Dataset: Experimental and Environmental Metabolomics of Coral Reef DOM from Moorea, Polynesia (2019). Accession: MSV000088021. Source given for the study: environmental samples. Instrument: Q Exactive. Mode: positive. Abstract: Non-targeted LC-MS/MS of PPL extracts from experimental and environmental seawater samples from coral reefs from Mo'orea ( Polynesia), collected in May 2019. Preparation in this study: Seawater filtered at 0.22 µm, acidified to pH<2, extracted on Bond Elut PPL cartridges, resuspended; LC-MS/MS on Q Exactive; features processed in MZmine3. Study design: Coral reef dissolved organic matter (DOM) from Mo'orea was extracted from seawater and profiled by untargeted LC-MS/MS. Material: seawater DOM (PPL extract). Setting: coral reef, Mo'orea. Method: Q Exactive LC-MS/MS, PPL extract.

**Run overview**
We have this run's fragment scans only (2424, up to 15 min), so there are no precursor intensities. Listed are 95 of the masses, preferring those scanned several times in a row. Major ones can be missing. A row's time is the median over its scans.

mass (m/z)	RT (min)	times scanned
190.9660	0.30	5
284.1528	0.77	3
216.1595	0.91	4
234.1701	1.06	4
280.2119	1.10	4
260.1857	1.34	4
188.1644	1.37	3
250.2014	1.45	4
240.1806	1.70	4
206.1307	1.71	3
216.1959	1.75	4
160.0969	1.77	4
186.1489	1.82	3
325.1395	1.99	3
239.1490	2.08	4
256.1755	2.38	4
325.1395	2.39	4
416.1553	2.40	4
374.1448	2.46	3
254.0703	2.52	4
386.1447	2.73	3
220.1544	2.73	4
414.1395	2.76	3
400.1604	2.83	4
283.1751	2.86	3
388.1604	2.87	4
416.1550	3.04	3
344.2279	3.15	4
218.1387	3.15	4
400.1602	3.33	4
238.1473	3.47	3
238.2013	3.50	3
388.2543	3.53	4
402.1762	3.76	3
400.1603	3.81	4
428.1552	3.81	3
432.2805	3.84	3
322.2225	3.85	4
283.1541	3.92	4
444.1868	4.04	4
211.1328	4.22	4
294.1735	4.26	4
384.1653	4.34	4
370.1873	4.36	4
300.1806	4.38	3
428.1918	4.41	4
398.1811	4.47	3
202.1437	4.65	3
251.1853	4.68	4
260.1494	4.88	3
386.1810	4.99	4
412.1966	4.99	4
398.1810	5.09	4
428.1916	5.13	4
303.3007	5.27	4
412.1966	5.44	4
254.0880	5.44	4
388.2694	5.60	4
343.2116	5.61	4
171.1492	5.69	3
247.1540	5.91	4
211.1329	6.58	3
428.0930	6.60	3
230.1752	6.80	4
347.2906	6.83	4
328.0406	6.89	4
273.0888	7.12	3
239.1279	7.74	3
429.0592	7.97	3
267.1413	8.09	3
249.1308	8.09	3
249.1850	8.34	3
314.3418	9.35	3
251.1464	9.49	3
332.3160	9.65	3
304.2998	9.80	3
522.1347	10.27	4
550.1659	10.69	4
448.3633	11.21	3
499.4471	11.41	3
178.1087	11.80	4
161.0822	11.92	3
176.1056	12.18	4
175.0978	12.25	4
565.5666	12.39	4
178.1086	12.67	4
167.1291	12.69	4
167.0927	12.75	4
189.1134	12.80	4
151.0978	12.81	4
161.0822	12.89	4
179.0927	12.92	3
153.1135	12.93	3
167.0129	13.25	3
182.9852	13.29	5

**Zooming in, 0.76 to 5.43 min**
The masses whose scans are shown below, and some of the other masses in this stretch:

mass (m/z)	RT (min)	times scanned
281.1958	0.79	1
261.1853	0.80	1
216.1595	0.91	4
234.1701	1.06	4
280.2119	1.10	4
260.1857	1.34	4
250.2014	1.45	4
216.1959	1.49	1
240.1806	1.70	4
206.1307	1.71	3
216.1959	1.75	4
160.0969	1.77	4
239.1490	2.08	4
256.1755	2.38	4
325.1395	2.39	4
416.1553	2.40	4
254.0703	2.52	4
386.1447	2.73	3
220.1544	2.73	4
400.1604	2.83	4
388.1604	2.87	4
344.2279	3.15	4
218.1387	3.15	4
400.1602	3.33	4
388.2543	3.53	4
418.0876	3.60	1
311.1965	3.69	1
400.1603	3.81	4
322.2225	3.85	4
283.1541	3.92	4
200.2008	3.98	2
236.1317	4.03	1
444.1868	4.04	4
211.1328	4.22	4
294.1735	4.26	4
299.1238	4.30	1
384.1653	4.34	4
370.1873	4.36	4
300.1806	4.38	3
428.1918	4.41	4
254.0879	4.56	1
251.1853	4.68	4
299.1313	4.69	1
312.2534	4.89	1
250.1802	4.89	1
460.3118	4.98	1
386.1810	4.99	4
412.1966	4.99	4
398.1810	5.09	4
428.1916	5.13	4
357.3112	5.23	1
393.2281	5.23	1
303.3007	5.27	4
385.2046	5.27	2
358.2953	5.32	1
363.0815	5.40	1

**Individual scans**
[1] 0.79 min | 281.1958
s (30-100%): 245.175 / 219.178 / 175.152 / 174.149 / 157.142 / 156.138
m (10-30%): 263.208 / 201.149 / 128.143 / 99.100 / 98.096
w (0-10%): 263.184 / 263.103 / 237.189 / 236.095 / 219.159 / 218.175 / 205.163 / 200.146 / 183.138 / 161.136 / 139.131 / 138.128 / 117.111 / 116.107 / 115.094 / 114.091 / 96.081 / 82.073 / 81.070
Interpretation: Neutral losses: 2 H2O to 245.175. Low-mass fragments fit 174.149 C9H20NO2+, 156.138 C9H18NO+, 128.143 C8H18N+, 116.107 C6H14NO+, 114.091 C6H12NO+, 98.096 C6H12N+, 81.070 C6H9+.

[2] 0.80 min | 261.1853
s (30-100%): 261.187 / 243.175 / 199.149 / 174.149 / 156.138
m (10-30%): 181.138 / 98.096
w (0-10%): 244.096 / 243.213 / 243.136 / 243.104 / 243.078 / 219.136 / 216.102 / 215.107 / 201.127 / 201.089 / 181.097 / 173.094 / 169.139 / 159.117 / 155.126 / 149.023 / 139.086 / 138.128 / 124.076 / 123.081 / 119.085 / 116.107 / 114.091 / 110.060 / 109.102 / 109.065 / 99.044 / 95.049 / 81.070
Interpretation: Neutral losses: H2O to 243.175. Low-mass fragments fit 123.081 C8H11O+, 98.096 C6H12N+, 81.070 C6H9+.

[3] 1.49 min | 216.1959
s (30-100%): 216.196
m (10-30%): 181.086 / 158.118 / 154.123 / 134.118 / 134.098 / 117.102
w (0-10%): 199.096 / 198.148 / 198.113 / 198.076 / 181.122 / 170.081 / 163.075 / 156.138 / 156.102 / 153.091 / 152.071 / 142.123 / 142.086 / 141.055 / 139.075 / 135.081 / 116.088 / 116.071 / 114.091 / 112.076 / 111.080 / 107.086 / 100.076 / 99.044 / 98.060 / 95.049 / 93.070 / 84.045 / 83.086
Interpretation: Ion C12H26NO2+, likely [M+H]+ of C12H25NO2; structure open.
Assigned peaks:
83.086: C6H11+ (loss of C6H15NO2)
84.045: C4H6NO+
93.070: C7H9+
95.049: C6H7O+
98.060: C5H8NO+
99.044: C5H7O2+
100.076: C5H10NO+ (loss of C7H16O)
107.086: C8H11+
111.080: C7H11O+
112.076: C6H10NO+
114.091: C6H12NO+ (loss of C6H14O)
116.071: C5H10NO2+ (loss of C7H16)
134.118: C6H16NO2+ (loss of C6H10)
142.123: C8H16NO+ (loss of C4H10O)
154.123: C9H16NO+
156.138: C9H18NO+ (loss of C3H8O)
158.118: C8H16NO2+ (loss of C4H10)
216.196: C12H26NO2+ (precursor)

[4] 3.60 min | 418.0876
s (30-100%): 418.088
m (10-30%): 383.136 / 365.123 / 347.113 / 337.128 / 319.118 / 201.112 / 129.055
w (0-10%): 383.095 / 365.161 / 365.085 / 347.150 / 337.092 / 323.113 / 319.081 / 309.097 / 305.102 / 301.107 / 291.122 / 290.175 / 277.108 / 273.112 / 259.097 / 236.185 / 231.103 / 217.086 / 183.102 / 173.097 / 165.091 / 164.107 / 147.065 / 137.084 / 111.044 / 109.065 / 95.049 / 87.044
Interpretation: Low-mass fragments fit 165.091 C10H13O2+, 164.107 C10H14NO+, 147.065 C6H11O4+, 129.055 C6H9O3+, 111.044 C6H7O2+, 109.065 C7H9O+, 95.049 C6H7O+, 87.044 C4H7O2+.

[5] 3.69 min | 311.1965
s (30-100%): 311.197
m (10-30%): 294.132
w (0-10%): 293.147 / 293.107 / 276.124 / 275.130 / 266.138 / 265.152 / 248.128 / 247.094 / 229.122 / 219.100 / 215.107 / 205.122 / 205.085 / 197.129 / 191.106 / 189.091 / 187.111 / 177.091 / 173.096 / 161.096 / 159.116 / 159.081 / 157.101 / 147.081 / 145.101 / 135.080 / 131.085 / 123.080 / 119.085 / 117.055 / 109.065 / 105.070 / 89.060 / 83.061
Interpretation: Tentative composition C16H27N2O4+. Another ion of the same compound would help confirm this.
Assigned peaks:
83.061: C4H7N2+
105.070: C8H9+
109.065: C7H9O+
117.055: C5H9O3+ (loss of C11H18N2O)
119.085: C9H11+ (loss of C7H16N2O4)
123.080: C8H11O+ (loss of C8H16N2O3)
131.085: C10H11+ (loss of C6H16N2O4)
135.080: C9H11O+ (loss of C7H16N2O3)
145.101: C11H13+ (loss of C5H14N2O4)
147.081: C10H11O+ (loss of C6H16N2O3)
157.101: C12H13+
159.081: C11H11O+
159.116: C12H15+ (loss of C4H12N2O4)
161.096: C11H13O+ (loss of C5H14N2O3)
177.091: C11H13O2+ (loss of C5H14N2O2)
187.111: C13H15O+
197.129: C10H17N2O2+ (loss of C6H10O2)
205.122: C13H17O2+ (loss of C3H10N2O2)
215.107: C14H15O2+
229.122: C15H17O2+
248.128: C14H18NO3+
266.138: C14H20NO4+ (loss of C2H7N)
311.197: C16H27N2O4+ (precursor)

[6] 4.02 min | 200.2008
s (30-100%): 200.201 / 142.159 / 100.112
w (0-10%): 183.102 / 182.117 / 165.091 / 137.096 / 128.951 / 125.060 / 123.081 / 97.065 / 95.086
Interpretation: Ion C12H26NO+, likely [M+H]+ of C12H25NO; structure open.
Assigned peaks:
97.065: C6H9O+
100.112: C6H14N+ (loss of C6H12O)
142.159: C9H20N+ (loss of C3H6O)
200.201: C12H26NO+ (precursor)
Structure candidates for C12H25NO [M+H]+, most likely first:
4-(dibutylamino)butan-2-one, CCCCN(CCCC)CCC(C)=O: 11%
something else: 89%

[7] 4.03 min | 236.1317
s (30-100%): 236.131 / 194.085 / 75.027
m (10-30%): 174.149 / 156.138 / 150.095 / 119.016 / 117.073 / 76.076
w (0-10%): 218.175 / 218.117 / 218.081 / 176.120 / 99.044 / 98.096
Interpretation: C10H22NO3S+ fits the precursor's mass; [M+H]+ of C10H21NO3S. Structure not assigned.
Assigned peaks:
75.027: C3H7S+ (loss of C7H15NO3)
76.076: C3H10NO+ (loss of C7H12O2S)
98.096: C6H12N+ (loss of C4H10O3S)
117.073: C6H13S+ (loss of C4H9NO3)
119.016: C4H7O2S+ (loss of C6H15NO)
150.095: C6H16NOS+ (loss of C4H6O2)
156.138: C9H18NO+ (loss of CH4O2S)
174.149: C9H20NO2+ (loss of CH2OS)
194.085: C7H16NO3S+ (loss of C3H6)
236.131: C10H22NO3S+ (precursor)

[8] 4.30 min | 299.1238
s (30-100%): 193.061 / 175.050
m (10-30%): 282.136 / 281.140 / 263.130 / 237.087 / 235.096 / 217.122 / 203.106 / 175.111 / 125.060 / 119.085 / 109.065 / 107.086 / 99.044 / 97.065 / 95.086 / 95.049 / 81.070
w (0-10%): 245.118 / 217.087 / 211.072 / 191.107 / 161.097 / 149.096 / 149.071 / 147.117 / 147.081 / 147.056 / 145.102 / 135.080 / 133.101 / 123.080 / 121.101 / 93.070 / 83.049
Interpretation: Tentatively Cc1ccc(NC(=O)OCCO)cc1NC(=O)OCCO or a related isomer (C13H18N2O6, [M+H]+). Class: Benzene and substituted derivatives.
Assigned peaks:
81.070: C6H9+
83.049: C5H7O+
93.070: C7H9+
95.049: C6H7O+
95.086: C7H11+
97.065: C6H9O+
99.044: C5H7O2+
107.086: C8H11+ (loss of C5H8N2O6)
109.065: C7H9O+ (loss of C6H10N2O5)
119.085: C9H11+ (loss of C4H8N2O6)
123.080: C8H11O+ (loss of C5H8N2O5)
125.060: C7H9O2+ (loss of C6H10N2O4)
133.101: C10H13+ (loss of C3H6N2O6)
135.080: C9H11O+ (loss of C4H8N2O5)
145.102: C11H13+ (loss of C2H6N2O6)
147.056: C8H7N2O+ (loss of C5H12O5)
147.081: C10H11O+ (loss of C3H8N2O5)
147.117: C11H15+ (loss of C2H4N2O6)
149.071: C8H9N2O+ (loss of C5H10O5)
149.096: C10H13O+ (loss of C3H6N2O5)
161.097: C11H13O+ (loss of C2H6N2O5)
175.111: C12H15O+ (loss of CH4N2O5)
191.107: C12H15O2+ (loss of CH4N2O4)
193.061: C9H9N2O3+ (loss of C4H10O3)
211.072: C9H11N2O4+ (loss of C4H8O2)
237.087: C11H13N2O4+ (loss of C2H6O2)
Structure candidates for C13H18N2O6 [M+H]+, most likely first:
Cc1ccc(NC(=O)OCCO)cc1NC(=O)OCCO: 29%
something else: 71%

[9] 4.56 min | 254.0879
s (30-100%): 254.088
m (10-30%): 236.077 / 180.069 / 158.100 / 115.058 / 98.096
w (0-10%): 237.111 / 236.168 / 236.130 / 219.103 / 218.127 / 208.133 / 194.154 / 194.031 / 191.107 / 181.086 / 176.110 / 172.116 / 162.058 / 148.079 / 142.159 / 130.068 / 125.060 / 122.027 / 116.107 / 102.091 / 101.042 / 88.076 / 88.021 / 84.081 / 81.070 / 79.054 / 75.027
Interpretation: Tentative composition C9H20NO3S2+.
Assigned peaks:
75.027: C3H7S+ (loss of C6H13NO3S)
81.070: C6H9+
84.081: C5H10N+ (loss of C4H10O3S2)
88.021: C3H6NS+ (loss of C6H14O3S)
88.076: C4H10NO+ (loss of C5H10O2S2)
98.096: C6H12N+ (loss of C3H8O3S2)
102.091: C5H12NO+ (loss of C4H8O2S2)
115.058: C6H11S+ (loss of C3H9NO3S)
116.107: C6H14NO+ (loss of C3H6O2S2)
122.027: C3H8NO2S+ (loss of C6H12OS)
130.068: C6H12NS+ (loss of C3H8O3S)
148.079: C6H14NOS+ (loss of C3H6O2S)
158.100: C8H16NS+ (loss of CH4O3S)
162.058: C6H12NO2S+ (loss of C3H8OS)
172.116: C9H18NS+ (loss of H2O3S)
176.110: C8H18NOS+ (loss of CH2O2S)
180.069: C6H14NO3S+ (loss of C3H6S)
194.031: C6H12NO2S2+ (loss of C3H8O)
236.077: C9H18NO2S2+ (loss of H2O)
254.088: C9H20NO3S2+ (precursor)

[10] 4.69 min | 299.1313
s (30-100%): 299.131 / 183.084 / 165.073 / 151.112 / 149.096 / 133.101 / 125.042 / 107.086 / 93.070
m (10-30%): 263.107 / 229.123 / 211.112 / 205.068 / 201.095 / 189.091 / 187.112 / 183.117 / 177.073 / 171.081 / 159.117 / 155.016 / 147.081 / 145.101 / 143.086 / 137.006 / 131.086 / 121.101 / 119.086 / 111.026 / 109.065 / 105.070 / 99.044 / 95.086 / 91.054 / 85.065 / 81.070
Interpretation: Composition C15H23O4S+; not identified further.
Assigned peaks:
81.070: C6H9+
85.065: C5H9O+
91.054: C7H7+
93.070: C7H9+
95.086: C7H11+
99.044: C5H7O2+
105.070: C8H9+ (loss of C7H14O4S)
107.086: C8H11+ (loss of C7H12O4S)
109.065: C7H9O+ (loss of C8H14O3S)
111.026: C6H7S+ (loss of C9H16O4)
119.086: C9H11+ (loss of C6H12O4S)
125.042: C7H9S+ (loss of C8H14O4)
131.086: C10H11+ (loss of C5H12O4S)
133.101: C10H13+ (loss of C5H10O4S)
137.006: C7H5OS+ (loss of C8H18O3)
143.086: C11H11+
145.101: C11H13+ (loss of C4H10O4S)
147.081: C10H11O+ (loss of C5H12O3S)
149.096: C10H13O+ (loss of C5H10O3S)
151.112: C10H15O+ (loss of C5H8O3S)
155.016: C7H7O2S+ (loss of C8H16O2)
159.117: C12H15+ (loss of C3H8O4S)
165.073: C10H13S+ (loss of C5H10O4)
171.081: C12H11O+
177.073: C11H13S+ (loss of C4H10O4)
183.084: C10H15OS+ (loss of C5H8O3)
183.117: C14H15+
187.112: C13H15O+
189.091: C12H13O2+
201.095: C10H17O2S+ (loss of C5H6O2)
205.068: C12H13OS+
211.112: C15H15O+
229.123: C15H17O2+
299.131: C15H23O4S+ (precursor)

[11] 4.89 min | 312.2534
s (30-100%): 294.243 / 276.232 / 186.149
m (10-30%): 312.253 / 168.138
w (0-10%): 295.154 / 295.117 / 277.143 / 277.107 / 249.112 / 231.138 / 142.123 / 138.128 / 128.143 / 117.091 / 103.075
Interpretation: Ion C18H34NO3+, likely [M+H]+ of C18H33NO3; structure open.
Assigned peaks:
128.143: C8H18N+ (loss of C10H16O3)
138.128: C9H16N+ (loss of C9H18O3)
168.138: C10H18NO+ (loss of C8H16O2)
186.149: C10H20NO2+ (loss of C8H14O)
276.232: C18H30NO+ (loss of 2 H2O)
294.243: C18H32NO2+ (loss of H2O)
312.253: C18H34NO3+ (precursor)

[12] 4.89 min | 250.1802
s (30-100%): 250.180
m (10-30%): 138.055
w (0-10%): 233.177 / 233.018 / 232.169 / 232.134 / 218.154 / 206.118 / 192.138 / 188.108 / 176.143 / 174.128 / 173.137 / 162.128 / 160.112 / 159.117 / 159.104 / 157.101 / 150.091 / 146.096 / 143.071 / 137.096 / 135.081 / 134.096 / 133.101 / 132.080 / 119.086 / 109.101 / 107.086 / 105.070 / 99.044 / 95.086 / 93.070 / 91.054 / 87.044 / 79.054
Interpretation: Ion C15H24NO2+, likely [M+H]+ of C15H23NO2; structure open.
Assigned peaks:
79.054: C6H7+ (loss of C9H17NO2)
87.044: C4H7O2+ (loss of C11H17N)
91.054: C7H7+ (loss of C8H17NO2)
93.070: C7H9+ (loss of C8H15NO2)
95.086: C7H11+ (loss of C8H13NO2)
99.044: C5H7O2+ (loss of C10H17N)
105.070: C8H9+ (loss of C7H15NO2)
107.086: C8H11+ (loss of C7H13NO2)
109.101: C8H13+ (loss of C7H11NO2)
119.086: C9H11+ (loss of C6H13NO2)
132.080: C9H10N+ (loss of C6H14O2)
133.101: C10H13+ (loss of C5H11NO2)
134.096: C9H12N+ (loss of C6H12O2)
135.081: C9H11O+ (loss of C6H13NO)
137.096: C9H13O+ (loss of C6H11NO)
138.055: C7H8NO2+ (loss of C8H16)
146.096: C10H12N+ (loss of C5H12O2)
150.091: C9H12NO+ (loss of C6H12O)
157.101: C12H13+
159.104: C11H13N+•
159.117: C12H15+ (loss of C3H9NO2)
160.112: C11H14N+ (loss of C4H10O2)
162.128: C11H16N+ (loss of C4H8O2)
174.128: C12H16N+ (loss of C3H8O2)
176.143: C12H18N+ (loss of C3H6O2)
188.108: C12H14NO+
192.138: C12H18NO+ (loss of C3H6O)
206.118: C12H16NO2+ (loss of C3H8)
218.154: C14H20NO+ (loss of CH4O)
232.169: C15H22NO+ (loss of H2O)
233.177: C15H23NO+•
250.180: C15H24NO2+ (precursor)

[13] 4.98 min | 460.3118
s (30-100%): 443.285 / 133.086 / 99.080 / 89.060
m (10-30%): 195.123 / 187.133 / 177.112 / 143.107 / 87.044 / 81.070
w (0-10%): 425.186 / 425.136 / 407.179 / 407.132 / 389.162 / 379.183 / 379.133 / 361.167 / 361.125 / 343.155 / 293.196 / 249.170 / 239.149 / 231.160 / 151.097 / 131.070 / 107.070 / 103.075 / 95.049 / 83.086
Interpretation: Ion C20H46NO10+, likely [M+NH4]+ of C20H42O10; structure open. Class: Organooxygen compounds.
Assigned peaks:
81.070: C6H9+
83.086: C6H11+
87.044: C4H7O2+
89.060: C4H9O2+
99.080: C6H11O+
131.070: C6H11O3+
133.086: C6H13O3+
143.107: C8H15O2+
151.097: C6H15O4+
177.112: C8H17O4+
187.133: C10H19O3+
195.123: C8H19O5+
231.160: C12H23O4+
249.170: C12H25O5+
443.285: C20H43O10+ (loss of NH3)

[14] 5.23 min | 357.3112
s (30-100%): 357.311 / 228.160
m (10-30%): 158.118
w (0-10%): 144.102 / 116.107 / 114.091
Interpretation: Tentative composition C20H41N2O3+.
Assigned peaks:
116.107: C6H14NO+
144.102: C7H14NO2+
158.118: C8H16NO2+ (loss of C12H25NO)
228.160: C12H22NO3+ (loss of C8H19N)
357.311: C20H41N2O3+ (precursor)

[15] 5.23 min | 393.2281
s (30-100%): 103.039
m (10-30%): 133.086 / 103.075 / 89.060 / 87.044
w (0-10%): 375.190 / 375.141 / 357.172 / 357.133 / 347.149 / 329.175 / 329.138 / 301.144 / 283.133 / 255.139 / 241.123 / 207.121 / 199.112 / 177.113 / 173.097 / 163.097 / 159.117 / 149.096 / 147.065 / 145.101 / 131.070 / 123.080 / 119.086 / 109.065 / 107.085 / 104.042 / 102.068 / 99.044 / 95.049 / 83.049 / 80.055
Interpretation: Tentative formulas, best first: C22H33O6+ 0.17. Low-mass fragments fit 147.065 C6H11O4+, 133.086 C6H13O3+, 131.070 C6H11O3+, 107.085 C8H11+, 103.075 C5H11O2+, 103.039 C4H7O3+, 99.044 C5H7O2+, 89.060 C4H9O2+, 87.044 C4H7O2+. Often a marker: 133.086 (polyethylene glycol unit), 89.060 (polyethylene glycol unit); isomers are possible.

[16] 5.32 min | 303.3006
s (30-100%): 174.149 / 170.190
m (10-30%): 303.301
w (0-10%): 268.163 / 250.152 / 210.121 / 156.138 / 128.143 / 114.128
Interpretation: Ion C17H39N2O2+, likely [M+H]+ of C17H38N2O2; structure open. Class: Organonitrogen compounds.
Assigned peaks:
128.143: C8H18N+ (loss of C9H21NO2)
156.138: C9H18NO+
170.190: C11H24N+ (loss of C6H15NO2)
174.149: C9H20NO2+ (loss of C8H19N)
303.301: C17H39N2O2+ (precursor)
Structure candidates for C17H38N2O2 [M+H]+, most likely first:
CCCCN(CCCC)CC(C)N(CC(C)O)CC(C)O: 11%
CCCCN(CCCC)C(C)CN(CC(C)O)CC(C)O: 3%
CCCCN(CCCC)C(CC)N(CC(C)O)CC(C)O (in silico): 3%
CCCCN(CCCC)CCCN(CC(C)O)CC(C)O: 3%
something else: 80%

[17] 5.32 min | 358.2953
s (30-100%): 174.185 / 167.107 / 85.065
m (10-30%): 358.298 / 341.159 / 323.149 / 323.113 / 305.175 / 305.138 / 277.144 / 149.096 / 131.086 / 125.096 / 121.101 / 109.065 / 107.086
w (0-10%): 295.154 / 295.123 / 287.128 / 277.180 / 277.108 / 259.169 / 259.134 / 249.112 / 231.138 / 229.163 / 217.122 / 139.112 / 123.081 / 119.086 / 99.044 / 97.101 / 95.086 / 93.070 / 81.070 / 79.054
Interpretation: Tentative composition C20H40NO4+. This spectrum alone may not be enough to confirm it.
Assigned peaks:
79.054: C6H7+
81.070: C6H9+
85.065: C5H9O+
93.070: C7H9+
95.086: C7H11+
97.101: C7H13+
99.044: C5H7O2+
107.086: C8H11+
109.065: C7H9O+
119.086: C9H11+
123.081: C8H11O+
125.096: C8H13O+
131.086: C10H11+
139.112: C9H15O+
149.096: C10H13O+
167.107: C10H15O2+
174.185: C10H24NO+ (loss of C10H16O3)
358.298: C20H40NO4+ (precursor)

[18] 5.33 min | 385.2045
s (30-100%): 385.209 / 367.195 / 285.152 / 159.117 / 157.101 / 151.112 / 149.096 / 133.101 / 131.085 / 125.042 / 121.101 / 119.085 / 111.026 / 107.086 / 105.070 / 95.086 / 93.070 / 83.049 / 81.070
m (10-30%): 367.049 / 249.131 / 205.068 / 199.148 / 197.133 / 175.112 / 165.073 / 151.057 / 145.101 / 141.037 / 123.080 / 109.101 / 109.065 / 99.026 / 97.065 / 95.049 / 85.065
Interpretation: Formula only (level 4): ion C20H33O5S+; adduct uncertain.
Assigned peaks:
81.070: C6H9+
83.049: C5H7O+
85.065: C5H9O+
93.070: C7H9+
95.049: C6H7O+
95.086: C7H11+
97.065: C6H9O+
99.026: C5H7S+
105.070: C8H9+
107.086: C8H11+
109.065: C7H9O+
109.101: C8H13+
111.026: C6H7S+
119.085: C9H11+
123.080: C8H11O+
125.042: C7H9S+
131.085: C10H11+
133.101: C10H13+
141.037: C7H9OS+
145.101: C11H13+
149.096: C10H13O+
151.057: C9H11S+
151.112: C10H15O+
157.101: C12H13+
159.117: C12H15+
165.073: C10H13S+
175.112: C12H15O+
197.133: C15H17+
199.148: C15H19+
205.068: C12H13OS+
249.131: C15H21OS+ (loss of C5H12O4)
285.152: C15H25O3S+ (loss of C5H8O2)
367.195: C20H31O4S+ (loss of H2O)
385.209: C20H33O5S+ (precursor)

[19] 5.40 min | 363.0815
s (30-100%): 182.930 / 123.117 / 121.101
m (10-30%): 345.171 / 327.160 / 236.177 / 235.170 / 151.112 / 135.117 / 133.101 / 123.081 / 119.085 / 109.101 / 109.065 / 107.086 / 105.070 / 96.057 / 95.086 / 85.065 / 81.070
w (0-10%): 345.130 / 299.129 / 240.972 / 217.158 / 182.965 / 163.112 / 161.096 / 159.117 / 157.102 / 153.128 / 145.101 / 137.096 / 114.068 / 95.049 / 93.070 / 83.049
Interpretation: Low-mass fragments fit 159.117 C12H15+, 157.102 C12H13+, 153.128 C10H17O+, 151.112 C10H15O+, 145.101 C11H13+, 137.096 C9H13O+, 135.117 C10H15+, 133.101 C10H13+, 123.117 C9H15+, 123.081 C8H11O+, 119.085 C9H11+, 109.101 C8H13+, 109.065 C7H9O+, 107.086 C8H11+, 105.070 C8H9+, 95.086 C7H11+, 95.049 C6H7O+, 93.070 C7H9+, 85.065 C5H9O+, 83.049 C5H7O+, 81.070 C6H9+.

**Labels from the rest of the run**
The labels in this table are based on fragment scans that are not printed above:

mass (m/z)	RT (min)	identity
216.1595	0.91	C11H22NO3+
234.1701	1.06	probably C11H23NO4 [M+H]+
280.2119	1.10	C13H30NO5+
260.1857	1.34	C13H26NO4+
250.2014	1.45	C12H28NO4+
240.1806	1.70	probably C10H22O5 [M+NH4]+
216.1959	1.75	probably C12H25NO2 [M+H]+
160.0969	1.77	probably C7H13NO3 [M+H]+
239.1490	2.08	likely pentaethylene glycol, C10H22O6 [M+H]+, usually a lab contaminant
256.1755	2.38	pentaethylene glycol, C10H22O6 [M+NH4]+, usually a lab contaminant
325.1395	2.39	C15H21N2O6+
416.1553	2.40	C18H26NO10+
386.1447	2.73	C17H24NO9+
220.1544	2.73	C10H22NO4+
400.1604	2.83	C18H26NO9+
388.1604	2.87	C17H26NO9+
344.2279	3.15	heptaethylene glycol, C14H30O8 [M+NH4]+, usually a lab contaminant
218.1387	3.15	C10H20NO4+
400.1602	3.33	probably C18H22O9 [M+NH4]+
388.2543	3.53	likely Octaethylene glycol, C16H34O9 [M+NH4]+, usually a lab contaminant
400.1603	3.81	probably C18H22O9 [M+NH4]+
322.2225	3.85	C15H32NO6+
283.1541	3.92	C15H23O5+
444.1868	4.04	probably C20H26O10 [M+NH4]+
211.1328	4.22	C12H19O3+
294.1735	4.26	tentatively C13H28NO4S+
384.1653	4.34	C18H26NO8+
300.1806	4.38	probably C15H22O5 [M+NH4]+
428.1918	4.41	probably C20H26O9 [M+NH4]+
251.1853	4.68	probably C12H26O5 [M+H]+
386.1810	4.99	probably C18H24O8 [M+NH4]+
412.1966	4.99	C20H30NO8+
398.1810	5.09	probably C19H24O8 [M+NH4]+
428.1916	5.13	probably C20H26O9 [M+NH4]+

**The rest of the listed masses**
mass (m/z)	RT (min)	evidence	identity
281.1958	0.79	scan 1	unlabelled
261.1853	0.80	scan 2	unlabelled
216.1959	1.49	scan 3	probably C12H25NO2 [M+H]+
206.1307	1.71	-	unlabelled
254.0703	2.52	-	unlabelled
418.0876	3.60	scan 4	unlabelled
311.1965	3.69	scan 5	tentatively C16H27N2O4+
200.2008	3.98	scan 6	probably C12H25NO [M+H]+
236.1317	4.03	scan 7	probably C10H21NO3S [M+H]+
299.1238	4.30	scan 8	tentatively Cc1ccc(NC(=O)OCCO)cc1NC(=O)OCCO or an isomer, C13H18N2O6 [M+H]+, usually a lab contaminant
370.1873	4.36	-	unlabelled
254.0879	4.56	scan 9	tentatively C9H20NO3S2+
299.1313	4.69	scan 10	C15H23O4S+
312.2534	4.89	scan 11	probably C18H33NO3 [M+H]+
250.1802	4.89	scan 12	probably C15H23NO2 [M+H]+
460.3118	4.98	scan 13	probably C20H42O10 [M+NH4]+, in a PEG-type series, so probably a contaminant
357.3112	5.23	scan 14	tentatively C20H41N2O3+
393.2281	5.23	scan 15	unlabelled
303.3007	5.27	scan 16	probably C17H38N2O2 [M+H]+
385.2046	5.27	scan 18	C20H33O5S+
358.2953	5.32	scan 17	tentatively C20H40NO4+
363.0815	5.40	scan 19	unlabelled